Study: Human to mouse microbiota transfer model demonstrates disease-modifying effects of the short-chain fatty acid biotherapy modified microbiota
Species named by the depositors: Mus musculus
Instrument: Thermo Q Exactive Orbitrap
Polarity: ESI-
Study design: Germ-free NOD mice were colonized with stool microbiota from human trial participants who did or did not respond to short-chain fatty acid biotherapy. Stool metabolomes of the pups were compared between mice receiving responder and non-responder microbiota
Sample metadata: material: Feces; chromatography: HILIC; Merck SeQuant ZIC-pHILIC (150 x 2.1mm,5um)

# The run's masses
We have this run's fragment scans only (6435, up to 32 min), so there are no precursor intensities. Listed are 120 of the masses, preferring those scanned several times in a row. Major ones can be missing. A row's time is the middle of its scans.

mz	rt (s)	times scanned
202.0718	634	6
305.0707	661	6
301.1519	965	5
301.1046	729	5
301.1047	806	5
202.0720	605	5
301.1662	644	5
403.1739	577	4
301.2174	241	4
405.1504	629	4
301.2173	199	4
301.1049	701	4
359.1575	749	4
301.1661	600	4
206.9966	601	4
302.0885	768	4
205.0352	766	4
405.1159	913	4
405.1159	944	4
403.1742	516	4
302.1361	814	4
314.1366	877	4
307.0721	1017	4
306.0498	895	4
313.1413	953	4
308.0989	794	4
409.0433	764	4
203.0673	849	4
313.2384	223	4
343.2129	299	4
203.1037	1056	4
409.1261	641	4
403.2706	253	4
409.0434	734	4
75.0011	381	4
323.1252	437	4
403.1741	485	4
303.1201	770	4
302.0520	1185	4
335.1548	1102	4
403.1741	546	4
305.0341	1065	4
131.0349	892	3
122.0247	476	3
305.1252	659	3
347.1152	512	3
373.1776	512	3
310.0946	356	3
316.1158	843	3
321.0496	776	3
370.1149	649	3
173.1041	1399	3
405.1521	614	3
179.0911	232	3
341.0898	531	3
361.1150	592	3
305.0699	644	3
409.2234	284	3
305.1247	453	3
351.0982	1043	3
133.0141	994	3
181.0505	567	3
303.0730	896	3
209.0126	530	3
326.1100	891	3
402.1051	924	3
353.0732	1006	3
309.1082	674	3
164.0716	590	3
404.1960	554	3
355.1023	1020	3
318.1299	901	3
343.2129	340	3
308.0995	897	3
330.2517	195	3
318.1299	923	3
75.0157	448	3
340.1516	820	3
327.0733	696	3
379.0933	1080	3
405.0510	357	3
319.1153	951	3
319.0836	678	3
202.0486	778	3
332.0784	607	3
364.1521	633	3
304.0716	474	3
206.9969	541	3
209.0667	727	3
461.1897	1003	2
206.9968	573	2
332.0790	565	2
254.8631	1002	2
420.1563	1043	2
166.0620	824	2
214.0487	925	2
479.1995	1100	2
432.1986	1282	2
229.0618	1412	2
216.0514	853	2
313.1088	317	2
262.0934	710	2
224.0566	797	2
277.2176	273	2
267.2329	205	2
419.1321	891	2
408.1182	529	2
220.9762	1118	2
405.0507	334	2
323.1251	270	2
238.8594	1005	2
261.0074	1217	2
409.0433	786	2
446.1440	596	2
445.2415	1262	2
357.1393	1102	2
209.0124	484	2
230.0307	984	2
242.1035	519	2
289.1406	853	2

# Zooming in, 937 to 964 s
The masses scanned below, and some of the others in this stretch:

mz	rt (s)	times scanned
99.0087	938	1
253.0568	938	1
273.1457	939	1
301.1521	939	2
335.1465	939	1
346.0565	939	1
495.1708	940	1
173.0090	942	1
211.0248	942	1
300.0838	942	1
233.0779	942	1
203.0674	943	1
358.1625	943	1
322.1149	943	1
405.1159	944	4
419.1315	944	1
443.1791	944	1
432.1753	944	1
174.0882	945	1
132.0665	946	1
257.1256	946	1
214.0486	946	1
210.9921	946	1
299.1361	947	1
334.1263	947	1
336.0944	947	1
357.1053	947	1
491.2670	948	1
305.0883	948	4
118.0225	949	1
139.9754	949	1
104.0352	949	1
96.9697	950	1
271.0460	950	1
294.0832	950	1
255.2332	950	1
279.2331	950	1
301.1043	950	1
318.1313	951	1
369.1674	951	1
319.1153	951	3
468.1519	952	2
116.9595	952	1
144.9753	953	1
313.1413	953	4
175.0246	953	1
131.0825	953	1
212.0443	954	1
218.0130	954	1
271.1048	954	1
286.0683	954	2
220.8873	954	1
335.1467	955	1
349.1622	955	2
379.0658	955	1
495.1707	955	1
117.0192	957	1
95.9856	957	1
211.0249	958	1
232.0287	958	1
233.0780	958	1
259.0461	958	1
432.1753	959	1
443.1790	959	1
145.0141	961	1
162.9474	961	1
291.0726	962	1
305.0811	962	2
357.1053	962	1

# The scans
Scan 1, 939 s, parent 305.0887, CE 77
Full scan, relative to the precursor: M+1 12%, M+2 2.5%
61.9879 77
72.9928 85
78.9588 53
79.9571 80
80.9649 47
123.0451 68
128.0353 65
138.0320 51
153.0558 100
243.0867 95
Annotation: Small ions: 153.0558 C8H9O3-, 128.0353 C5H6NO3-, 123.0451 C7H7O2-, 72.9928 C2HO3-. Formula candidates: C13H13N4O5- 0.34.

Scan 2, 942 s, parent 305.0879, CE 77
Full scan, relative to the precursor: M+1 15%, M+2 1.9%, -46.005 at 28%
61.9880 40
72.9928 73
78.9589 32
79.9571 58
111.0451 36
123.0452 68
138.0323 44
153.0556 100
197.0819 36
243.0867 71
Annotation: Formula candidates: C12H17O9- 0.87. If C12H17O9-: assigned ions: 243.0867 C11H15O6-, 197.0819 C10H13O4-, 153.0556 C8H9O3-, 123.0452 C7H7O2-, 111.0451 C6H7O2-, 72.9928 C2HO3-.

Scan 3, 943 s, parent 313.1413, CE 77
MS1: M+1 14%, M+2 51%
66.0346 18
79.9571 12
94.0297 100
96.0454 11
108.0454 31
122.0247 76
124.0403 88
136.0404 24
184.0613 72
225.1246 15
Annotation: Small ions: 124.0403 C6H6NO2-, 108.0454 C6H6NO-, 96.0454 C5H6NO-, 94.0297 C5H4NO-, 66.0346 C4H4N-.

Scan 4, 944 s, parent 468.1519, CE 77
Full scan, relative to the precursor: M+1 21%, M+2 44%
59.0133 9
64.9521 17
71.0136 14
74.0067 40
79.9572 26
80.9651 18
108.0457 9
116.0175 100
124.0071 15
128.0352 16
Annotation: Small ions: 128.0352 C5H6NO3-, 108.0457 C6H6NO-, 71.0136 C3H3O2-, 59.0133 C2H3O2-.

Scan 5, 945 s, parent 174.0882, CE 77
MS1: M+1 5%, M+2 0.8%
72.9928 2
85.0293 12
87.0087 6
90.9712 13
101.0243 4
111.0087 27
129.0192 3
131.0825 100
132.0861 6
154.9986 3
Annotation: Likely formula C6H13N3O3 ([M-H]-, ion C6H12N3O3-). Likely class: Carboxylic acids and derivatives.
Annotated peaks: 131.0825 C5H11N2O2-; 87.0087 C3H3O3-; 85.0293 C4H5O2-

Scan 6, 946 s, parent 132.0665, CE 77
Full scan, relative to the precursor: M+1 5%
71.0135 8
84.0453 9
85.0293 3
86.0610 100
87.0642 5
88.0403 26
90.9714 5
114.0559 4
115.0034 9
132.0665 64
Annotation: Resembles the [M-H]- spectrum of Hydroxycaproic acid (CCCCC(O)C(=O)O, m/z 131.0714); the precursor differs by +N -CH. Formula C5H11NO3, [M-H]-. The formula is firmer than the structure.
Annotated peaks: 132.0665 precursor; 114.0559 C5H8NO2-; 88.0403 C3H6NO2-; 86.0610 C4H8NO-; 84.0453 C4H6NO-

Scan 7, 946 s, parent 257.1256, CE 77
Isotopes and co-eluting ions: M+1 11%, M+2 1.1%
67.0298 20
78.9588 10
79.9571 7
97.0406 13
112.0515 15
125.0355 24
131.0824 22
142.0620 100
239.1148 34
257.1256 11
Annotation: Composition C10H17N4O4-; not identified further. Likely class: Carboxylic acids and derivatives.
Annotated peaks: 257.1256 precursor; 239.1148 C10H15N4O3-; 142.0620 C5H8N3O2-; 131.0824 C5H11N2O2-; 125.0355 C5H5N2O2-; 112.0515 C4H6N3O-; 97.0406 C4H5N2O-; 67.0298 C3H3N2-

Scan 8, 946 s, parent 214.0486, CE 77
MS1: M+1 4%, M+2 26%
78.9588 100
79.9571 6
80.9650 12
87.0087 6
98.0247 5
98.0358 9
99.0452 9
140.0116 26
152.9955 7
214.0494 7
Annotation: Tentative composition C5H13NO6P-.
Annotated peaks: 214.0494 precursor; 152.9955 C3H6O5P-; 140.0116 C2H7NO4P-; 99.0452 C5H7O2-; 98.0247 C4H4NO2-; 87.0087 C3H3O3-; 78.9588 O3P-

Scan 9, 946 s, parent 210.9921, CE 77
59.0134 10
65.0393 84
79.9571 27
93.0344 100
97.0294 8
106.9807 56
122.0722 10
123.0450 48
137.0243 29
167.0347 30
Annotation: Small ions: 59.0134 C2H3O2-. The spectrum may be mixed.

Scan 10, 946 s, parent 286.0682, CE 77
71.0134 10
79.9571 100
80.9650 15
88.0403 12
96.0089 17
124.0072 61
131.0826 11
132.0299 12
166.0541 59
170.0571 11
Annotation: Small ions: 170.0571 C6H8N3O3-, 96.0089 C4H2NO2-, 88.0403 C3H6NO2-, 71.0134 C3H3O2-. The spectrum may be mixed.

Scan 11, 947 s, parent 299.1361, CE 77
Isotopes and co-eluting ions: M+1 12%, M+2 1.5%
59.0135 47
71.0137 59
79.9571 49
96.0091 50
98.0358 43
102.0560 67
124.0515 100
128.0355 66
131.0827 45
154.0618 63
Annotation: Formula candidates: C12H19N4O5- 0.69. Top candidate: [M-H]- of C12H20N4O5. If C12H19N4O5-: fragments: 154.0618 C6H8N3O2-, 131.0827 C5H11N2O2-, 128.0355 C5H6NO3-, 124.0515 C5H6N3O-, 102.0560 C4H8NO2-, 98.0358 C3H4N3O-, 96.0091 C4H2NO2-, 71.0137 C3H3O2-, 59.0135 C2H3O2-.

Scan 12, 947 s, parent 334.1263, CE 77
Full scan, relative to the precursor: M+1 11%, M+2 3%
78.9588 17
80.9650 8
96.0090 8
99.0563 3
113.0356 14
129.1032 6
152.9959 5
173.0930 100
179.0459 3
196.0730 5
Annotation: Small ions: 173.0930 C7H13N2O3-, 129.1032 C6H13N2O-, 113.0356 C4H5N2O2-, 96.0090 C4H2NO2-.

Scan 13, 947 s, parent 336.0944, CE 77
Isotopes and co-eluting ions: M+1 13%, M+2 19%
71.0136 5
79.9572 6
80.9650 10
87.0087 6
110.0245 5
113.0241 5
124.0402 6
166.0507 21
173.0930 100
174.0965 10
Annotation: Small ions: 124.0402 C6H6NO2-, 87.0087 C3H3O3-.

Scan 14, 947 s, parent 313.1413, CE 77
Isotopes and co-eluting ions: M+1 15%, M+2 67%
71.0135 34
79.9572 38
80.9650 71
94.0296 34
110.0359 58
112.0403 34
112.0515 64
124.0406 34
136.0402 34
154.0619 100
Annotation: Small ions: 154.0619 C6H8N3O2-, 124.0406 C6H6NO2-, 112.0515 C4H6N3O-, 112.0403 C5H6NO2-, 110.0359 C4H4N3O-, 94.0296 C5H4NO-, 71.0135 C3H3O2-.

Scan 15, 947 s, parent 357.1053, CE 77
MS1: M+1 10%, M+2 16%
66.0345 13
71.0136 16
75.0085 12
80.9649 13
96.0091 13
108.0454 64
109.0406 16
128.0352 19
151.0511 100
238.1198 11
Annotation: Formula candidates: C13H17N4O8- 0.84. Top candidate: [M-H]- of C13H18N4O8. If C13H17N4O8-: fragment formulas: 238.1198 C11H16N3O3-, 151.0511 C7H7N2O2-, 128.0352 C5H6NO3-, 109.0406 C5H5N2O-, 108.0454 C6H6NO-, 96.0091 C4H2NO2-, 75.0085 C2H3O3-, 71.0136 C3H3O2-, 66.0345 C4H4N-.

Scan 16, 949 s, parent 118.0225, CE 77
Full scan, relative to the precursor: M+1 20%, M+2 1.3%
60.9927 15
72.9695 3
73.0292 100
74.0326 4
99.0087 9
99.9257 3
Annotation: Unassigned.

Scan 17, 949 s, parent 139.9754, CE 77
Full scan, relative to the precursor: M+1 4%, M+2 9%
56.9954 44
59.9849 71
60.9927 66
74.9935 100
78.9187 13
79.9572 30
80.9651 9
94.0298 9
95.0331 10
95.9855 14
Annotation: Precursor loses CO2 to 95.9855.

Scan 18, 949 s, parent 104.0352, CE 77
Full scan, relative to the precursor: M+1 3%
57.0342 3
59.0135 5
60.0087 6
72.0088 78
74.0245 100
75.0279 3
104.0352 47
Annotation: [M-H]- of C3H7NO3, probably SERINE, NC(CO)C(=O)O. Likely class: Carboxylic acids and derivatives.
Structure candidates for C3H7NO3 [M-H]-, most likely first: SERINE, NC(CO)C(=O)O: 0.89; not listed: 0.11
Annotated peaks: 104.0352 precursor; 74.0245 C2H4NO2- glycinate; 72.0088 C2H2NO2-; 60.0087 CH2NO2-; 59.0135 C2H3O2- acetate or sugar cross-ring ion

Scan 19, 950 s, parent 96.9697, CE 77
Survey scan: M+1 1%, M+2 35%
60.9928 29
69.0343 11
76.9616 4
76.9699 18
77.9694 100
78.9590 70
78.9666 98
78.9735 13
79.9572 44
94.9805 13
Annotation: Reads as inorganic or metal-containing ion.

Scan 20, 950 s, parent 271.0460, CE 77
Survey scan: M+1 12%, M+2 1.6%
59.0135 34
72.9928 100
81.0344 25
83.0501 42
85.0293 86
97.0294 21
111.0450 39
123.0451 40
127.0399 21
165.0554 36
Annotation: Likely formula C11H12O8 ([M-H]-, ion C11H11O8-).
Annotated peaks: 165.0554 C9H9O3-; 127.0399 C6H7O3-; 123.0451 C7H7O2-; 111.0450 C6H7O2-; 97.0294 C5H5O2-; 85.0293 C4H5O2-; 83.0501 C5H7O-; 81.0344 C5H5O-; 72.9928 C2HO3-; 59.0135 C2H3O2-

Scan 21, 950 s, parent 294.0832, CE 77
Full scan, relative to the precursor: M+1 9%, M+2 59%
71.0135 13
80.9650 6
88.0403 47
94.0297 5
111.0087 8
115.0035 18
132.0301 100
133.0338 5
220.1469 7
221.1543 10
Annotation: Likely formula C10H17NO9 ([M-H]-, ion C10H16NO9-). Likely class: Carboxylic acids and derivatives.
Annotated peaks: 132.0301 C4H6NO4-; 115.0035 C4H3O4-; 111.0087 C5H3O3-; 94.0297 C5H4NO-; 88.0403 C3H6NO2-; 71.0135 C3H3O2-

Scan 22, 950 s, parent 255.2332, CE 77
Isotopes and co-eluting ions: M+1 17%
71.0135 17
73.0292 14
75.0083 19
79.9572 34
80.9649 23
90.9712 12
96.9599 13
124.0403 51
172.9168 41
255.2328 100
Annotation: Tentative composition C16H31O2-. Some main peaks are unassigned, so the spectrum may be mixed.

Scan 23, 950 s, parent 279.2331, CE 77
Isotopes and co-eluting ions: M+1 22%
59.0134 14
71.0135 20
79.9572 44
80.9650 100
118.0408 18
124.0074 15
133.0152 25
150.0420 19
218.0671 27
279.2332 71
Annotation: Tentative composition C18H31O2-. Some main peaks are unassigned, so the spectrum may be mixed.

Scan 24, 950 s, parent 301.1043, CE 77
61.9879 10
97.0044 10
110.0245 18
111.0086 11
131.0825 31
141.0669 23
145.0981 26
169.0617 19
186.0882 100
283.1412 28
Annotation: Small ions: 169.0617 C7H9N2O3-, 145.0981 C6H13N2O2-, 141.0669 C6H9N2O2-, 131.0825 C5H11N2O2-, 111.0086 C5H3O3-, 110.0245 C5H4NO2-. The spectrum may be mixed.

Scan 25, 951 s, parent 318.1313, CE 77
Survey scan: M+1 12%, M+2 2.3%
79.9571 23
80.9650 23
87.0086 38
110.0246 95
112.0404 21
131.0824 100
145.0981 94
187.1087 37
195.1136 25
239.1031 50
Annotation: Composition C12H20N3O7-; not identified further.
Annotated peaks: 239.1031 C11H15N2O4-; 195.1136 C10H15N2O2-; 187.1087 C8H15N2O3-; 145.0981 C6H13N2O2-; 131.0824 C5H11N2O2-; 112.0404 C5H6NO2-; 110.0246 C5H4NO2-; 87.0086 C3H3O3-

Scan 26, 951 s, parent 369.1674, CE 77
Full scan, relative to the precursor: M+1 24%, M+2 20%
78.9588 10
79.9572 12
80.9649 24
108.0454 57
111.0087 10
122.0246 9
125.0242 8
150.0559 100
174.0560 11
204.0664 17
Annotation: Small ions: 125.0242 C6H5O3-, 111.0087 C5H3O3-, 108.0454 C6H6NO-.

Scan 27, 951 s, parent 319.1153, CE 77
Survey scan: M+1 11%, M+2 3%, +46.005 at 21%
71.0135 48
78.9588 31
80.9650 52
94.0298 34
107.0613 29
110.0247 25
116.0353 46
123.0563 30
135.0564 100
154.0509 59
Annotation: Precursor loses C8H13NO5 to 116.0353. Small ions: 154.0509 C7H8NO3-, 123.0563 C6H7N2O-, 116.0353 C4H6NO3-, 110.0247 C5H4NO2-, 107.0613 C6H7N2-, 94.0298 C5H4NO-, 71.0135 C3H3O2-. Formula candidates: C13H23N2O3S2- 0.41.

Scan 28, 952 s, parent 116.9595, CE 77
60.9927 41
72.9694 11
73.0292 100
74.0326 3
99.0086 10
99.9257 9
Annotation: No annotation. The spectrum may be mixed.

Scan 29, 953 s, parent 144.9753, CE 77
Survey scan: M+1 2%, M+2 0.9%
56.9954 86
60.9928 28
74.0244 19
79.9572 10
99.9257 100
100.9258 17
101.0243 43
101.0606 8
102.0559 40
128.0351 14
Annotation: No confident match or formula.

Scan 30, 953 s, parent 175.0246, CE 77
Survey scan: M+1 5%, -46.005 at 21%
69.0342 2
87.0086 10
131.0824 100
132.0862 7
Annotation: Composition C6H7O6-; not identified further. Some main peaks are unassigned, so the spectrum may be mixed.

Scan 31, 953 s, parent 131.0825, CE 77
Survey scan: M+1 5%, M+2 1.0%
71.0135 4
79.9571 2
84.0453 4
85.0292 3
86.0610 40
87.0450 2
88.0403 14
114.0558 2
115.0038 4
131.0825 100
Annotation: Composition C5H11N2O2-; not identified further.
Annotated peaks: 131.0825 precursor; 114.0558 C5H8NO2-; 88.0403 C3H6NO2-; 87.0450 C4H7O2-; 86.0610 C4H8NO-; 85.0292 C4H5O2-; 84.0453 C4H6NO-; 71.0135 C3H3O2-

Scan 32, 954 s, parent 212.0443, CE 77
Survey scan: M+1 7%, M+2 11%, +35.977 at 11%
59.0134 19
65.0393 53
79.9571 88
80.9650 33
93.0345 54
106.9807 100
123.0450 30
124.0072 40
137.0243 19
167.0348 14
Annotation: Small ions: 93.0345 C6H5O-, 65.0393 C5H5-, 59.0134 C2H3O2-.

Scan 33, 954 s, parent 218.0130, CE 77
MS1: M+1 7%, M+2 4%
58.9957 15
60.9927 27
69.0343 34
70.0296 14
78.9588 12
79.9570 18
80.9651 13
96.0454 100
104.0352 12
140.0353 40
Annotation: Tentative composition C7H8NO5S-.
Annotated peaks: 140.0353 C6H6NO3-; 104.0352 C3H6NO3-; 96.0454 C5H6NO-; 80.9651 HO3S-; 70.0296 C3H4NO-; 69.0343 C4H5O-; 60.9927 CHO3-; 58.9957 C2H3S-

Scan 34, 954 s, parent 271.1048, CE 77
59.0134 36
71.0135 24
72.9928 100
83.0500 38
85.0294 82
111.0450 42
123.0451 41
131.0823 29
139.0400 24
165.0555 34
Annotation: Formula candidates: C10H15N4O5- 0.83. Top candidate: [M-H]- of C10H16N4O5. If C10H15N4O5-: peaks explained: 139.0400 C7H7O3-, 131.0823 C5H11N2O2-, 123.0451 C7H7O2-, 111.0450 C6H7O2-, 85.0294 C4H5O2-, 83.0500 C5H7O-, 72.9928 C2HO3-, 71.0135 C3H3O2-, 59.0134 C2H3O2-. The spectrum may be mixed.

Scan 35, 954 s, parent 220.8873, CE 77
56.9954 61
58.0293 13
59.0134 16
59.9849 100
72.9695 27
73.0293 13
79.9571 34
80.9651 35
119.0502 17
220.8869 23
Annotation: Not annotated. The spectrum may be mixed.

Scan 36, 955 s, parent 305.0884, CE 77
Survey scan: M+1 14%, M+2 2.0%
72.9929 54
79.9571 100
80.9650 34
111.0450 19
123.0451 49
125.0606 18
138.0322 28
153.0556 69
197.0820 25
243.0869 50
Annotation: Small ions: 153.0556 C8H9O3-, 125.0606 C7H9O2-, 123.0451 C7H7O2-, 111.0450 C6H7O2-, 72.9929 C2HO3-. Formula candidates: C13H21O4S2- 0.13.

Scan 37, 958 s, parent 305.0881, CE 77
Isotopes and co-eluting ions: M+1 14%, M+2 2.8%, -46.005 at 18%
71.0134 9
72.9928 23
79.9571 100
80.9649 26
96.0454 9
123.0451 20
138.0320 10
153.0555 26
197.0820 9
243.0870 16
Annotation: Small ions: 153.0555 C8H9O3-, 123.0451 C7H7O2-, 96.0454 C5H6NO-, 72.9928 C2HO3-, 71.0134 C3H3O2-. Formula candidates: C13H21O4S2- 0.49.

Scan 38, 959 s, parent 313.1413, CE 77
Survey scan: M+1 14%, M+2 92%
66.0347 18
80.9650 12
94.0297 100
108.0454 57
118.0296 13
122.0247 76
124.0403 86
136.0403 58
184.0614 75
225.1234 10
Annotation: Small ions: 124.0403 C6H6NO2-, 108.0454 C6H6NO-, 94.0297 C5H4NO-, 66.0347 C4H4N-.

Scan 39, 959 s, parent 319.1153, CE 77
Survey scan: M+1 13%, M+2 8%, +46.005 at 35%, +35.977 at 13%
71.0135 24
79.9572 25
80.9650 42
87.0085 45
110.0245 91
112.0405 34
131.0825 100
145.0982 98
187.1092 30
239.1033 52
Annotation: Small ions: 145.0982 C6H13N2O2-, 131.0825 C5H11N2O2-, 112.0405 C5H6NO2-, 110.0245 C5H4NO2-, 87.0085 C3H3O3-, 71.0135 C3H3O2-. Formula candidates: C13H23N2O3S2- 0.48; C12H19N2O8- 0.33.

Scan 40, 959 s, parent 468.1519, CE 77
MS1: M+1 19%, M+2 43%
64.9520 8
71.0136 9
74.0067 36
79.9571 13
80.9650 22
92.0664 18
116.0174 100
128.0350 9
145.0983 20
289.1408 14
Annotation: Small ions: 145.0983 C6H13N2O2-, 128.0350 C5H6NO3-, 71.0136 C3H3O2-.

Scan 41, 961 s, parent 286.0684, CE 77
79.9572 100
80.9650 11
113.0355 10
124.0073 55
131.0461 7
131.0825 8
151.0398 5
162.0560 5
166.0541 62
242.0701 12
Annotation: Small ions: 113.0355 C4H5N2O2-. The spectrum may be mixed.

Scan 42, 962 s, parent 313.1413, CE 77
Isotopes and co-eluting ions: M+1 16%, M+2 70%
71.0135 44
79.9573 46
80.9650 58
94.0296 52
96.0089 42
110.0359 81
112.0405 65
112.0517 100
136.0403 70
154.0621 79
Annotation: Small ions: 154.0621 C6H8N3O2-, 112.0517 C4H6N3O-, 112.0405 C5H6NO2-, 110.0359 C4H4N3O-, 96.0089 C4H2NO2-, 94.0296 C5H4NO-, 71.0135 C3H3O2-.

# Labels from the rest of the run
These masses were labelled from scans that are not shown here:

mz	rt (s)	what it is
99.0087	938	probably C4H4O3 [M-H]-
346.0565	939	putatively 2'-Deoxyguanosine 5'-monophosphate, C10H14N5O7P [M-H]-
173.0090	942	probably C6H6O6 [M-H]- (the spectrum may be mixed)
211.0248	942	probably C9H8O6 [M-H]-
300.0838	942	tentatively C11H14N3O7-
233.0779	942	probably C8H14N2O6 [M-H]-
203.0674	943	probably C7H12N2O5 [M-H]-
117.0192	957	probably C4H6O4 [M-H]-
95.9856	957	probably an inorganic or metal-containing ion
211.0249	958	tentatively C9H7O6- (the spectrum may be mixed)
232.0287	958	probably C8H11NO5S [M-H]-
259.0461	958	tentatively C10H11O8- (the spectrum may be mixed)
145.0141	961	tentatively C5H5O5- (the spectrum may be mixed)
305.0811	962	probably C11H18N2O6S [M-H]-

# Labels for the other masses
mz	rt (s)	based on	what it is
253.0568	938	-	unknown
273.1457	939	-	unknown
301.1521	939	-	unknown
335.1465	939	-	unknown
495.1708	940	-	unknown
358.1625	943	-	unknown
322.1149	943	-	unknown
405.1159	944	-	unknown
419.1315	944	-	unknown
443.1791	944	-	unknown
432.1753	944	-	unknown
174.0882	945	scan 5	probably C6H13N3O3 [M-H]-
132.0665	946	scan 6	probably C5H11NO3 [M-H]-
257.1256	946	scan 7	C10H17N4O4-
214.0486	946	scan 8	tentatively C5H13NO6P-
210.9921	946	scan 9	unknown
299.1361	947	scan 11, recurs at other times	unknown (perhaps background, or a peak's tail)
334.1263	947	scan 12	unknown
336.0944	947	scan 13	unknown
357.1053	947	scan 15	unknown
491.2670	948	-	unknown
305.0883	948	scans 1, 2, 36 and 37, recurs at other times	unknown (perhaps background, or a peak's tail)
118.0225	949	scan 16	unknown
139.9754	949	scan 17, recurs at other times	unknown (perhaps background, or a peak's tail)
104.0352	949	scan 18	likely SERINE, C3H7NO3 [M-H]-
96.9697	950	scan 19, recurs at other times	probably an inorganic or metal-containing ion (perhaps background, or a peak's tail)
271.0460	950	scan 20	probably C11H12O8 [M-H]-
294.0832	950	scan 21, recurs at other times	probably C10H17NO9 [M-H]- (perhaps background, or a peak's tail)
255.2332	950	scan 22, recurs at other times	tentatively C16H31O2- (the spectrum may be mixed) (perhaps background, or a peak's tail)
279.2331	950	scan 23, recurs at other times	tentatively C18H31O2- (the spectrum may be mixed) (perhaps background, or a peak's tail)
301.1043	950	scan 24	unknown
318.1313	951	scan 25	C12H20N3O7-
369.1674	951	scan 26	unknown
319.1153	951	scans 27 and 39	unknown
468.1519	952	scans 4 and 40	unknown
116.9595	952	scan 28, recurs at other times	unknown (perhaps background, or a peak's tail)
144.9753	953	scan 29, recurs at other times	unknown (perhaps background, or a peak's tail)
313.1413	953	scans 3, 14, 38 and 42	unknown
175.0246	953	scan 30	probably C6H7O6- (the spectrum may be mixed)
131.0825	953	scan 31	C5H11N2O2-
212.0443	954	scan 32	unknown
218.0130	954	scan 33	tentatively C7H8NO5S-
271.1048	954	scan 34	unknown
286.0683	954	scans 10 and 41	unknown
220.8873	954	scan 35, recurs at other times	unknown (perhaps background, or a peak's tail)
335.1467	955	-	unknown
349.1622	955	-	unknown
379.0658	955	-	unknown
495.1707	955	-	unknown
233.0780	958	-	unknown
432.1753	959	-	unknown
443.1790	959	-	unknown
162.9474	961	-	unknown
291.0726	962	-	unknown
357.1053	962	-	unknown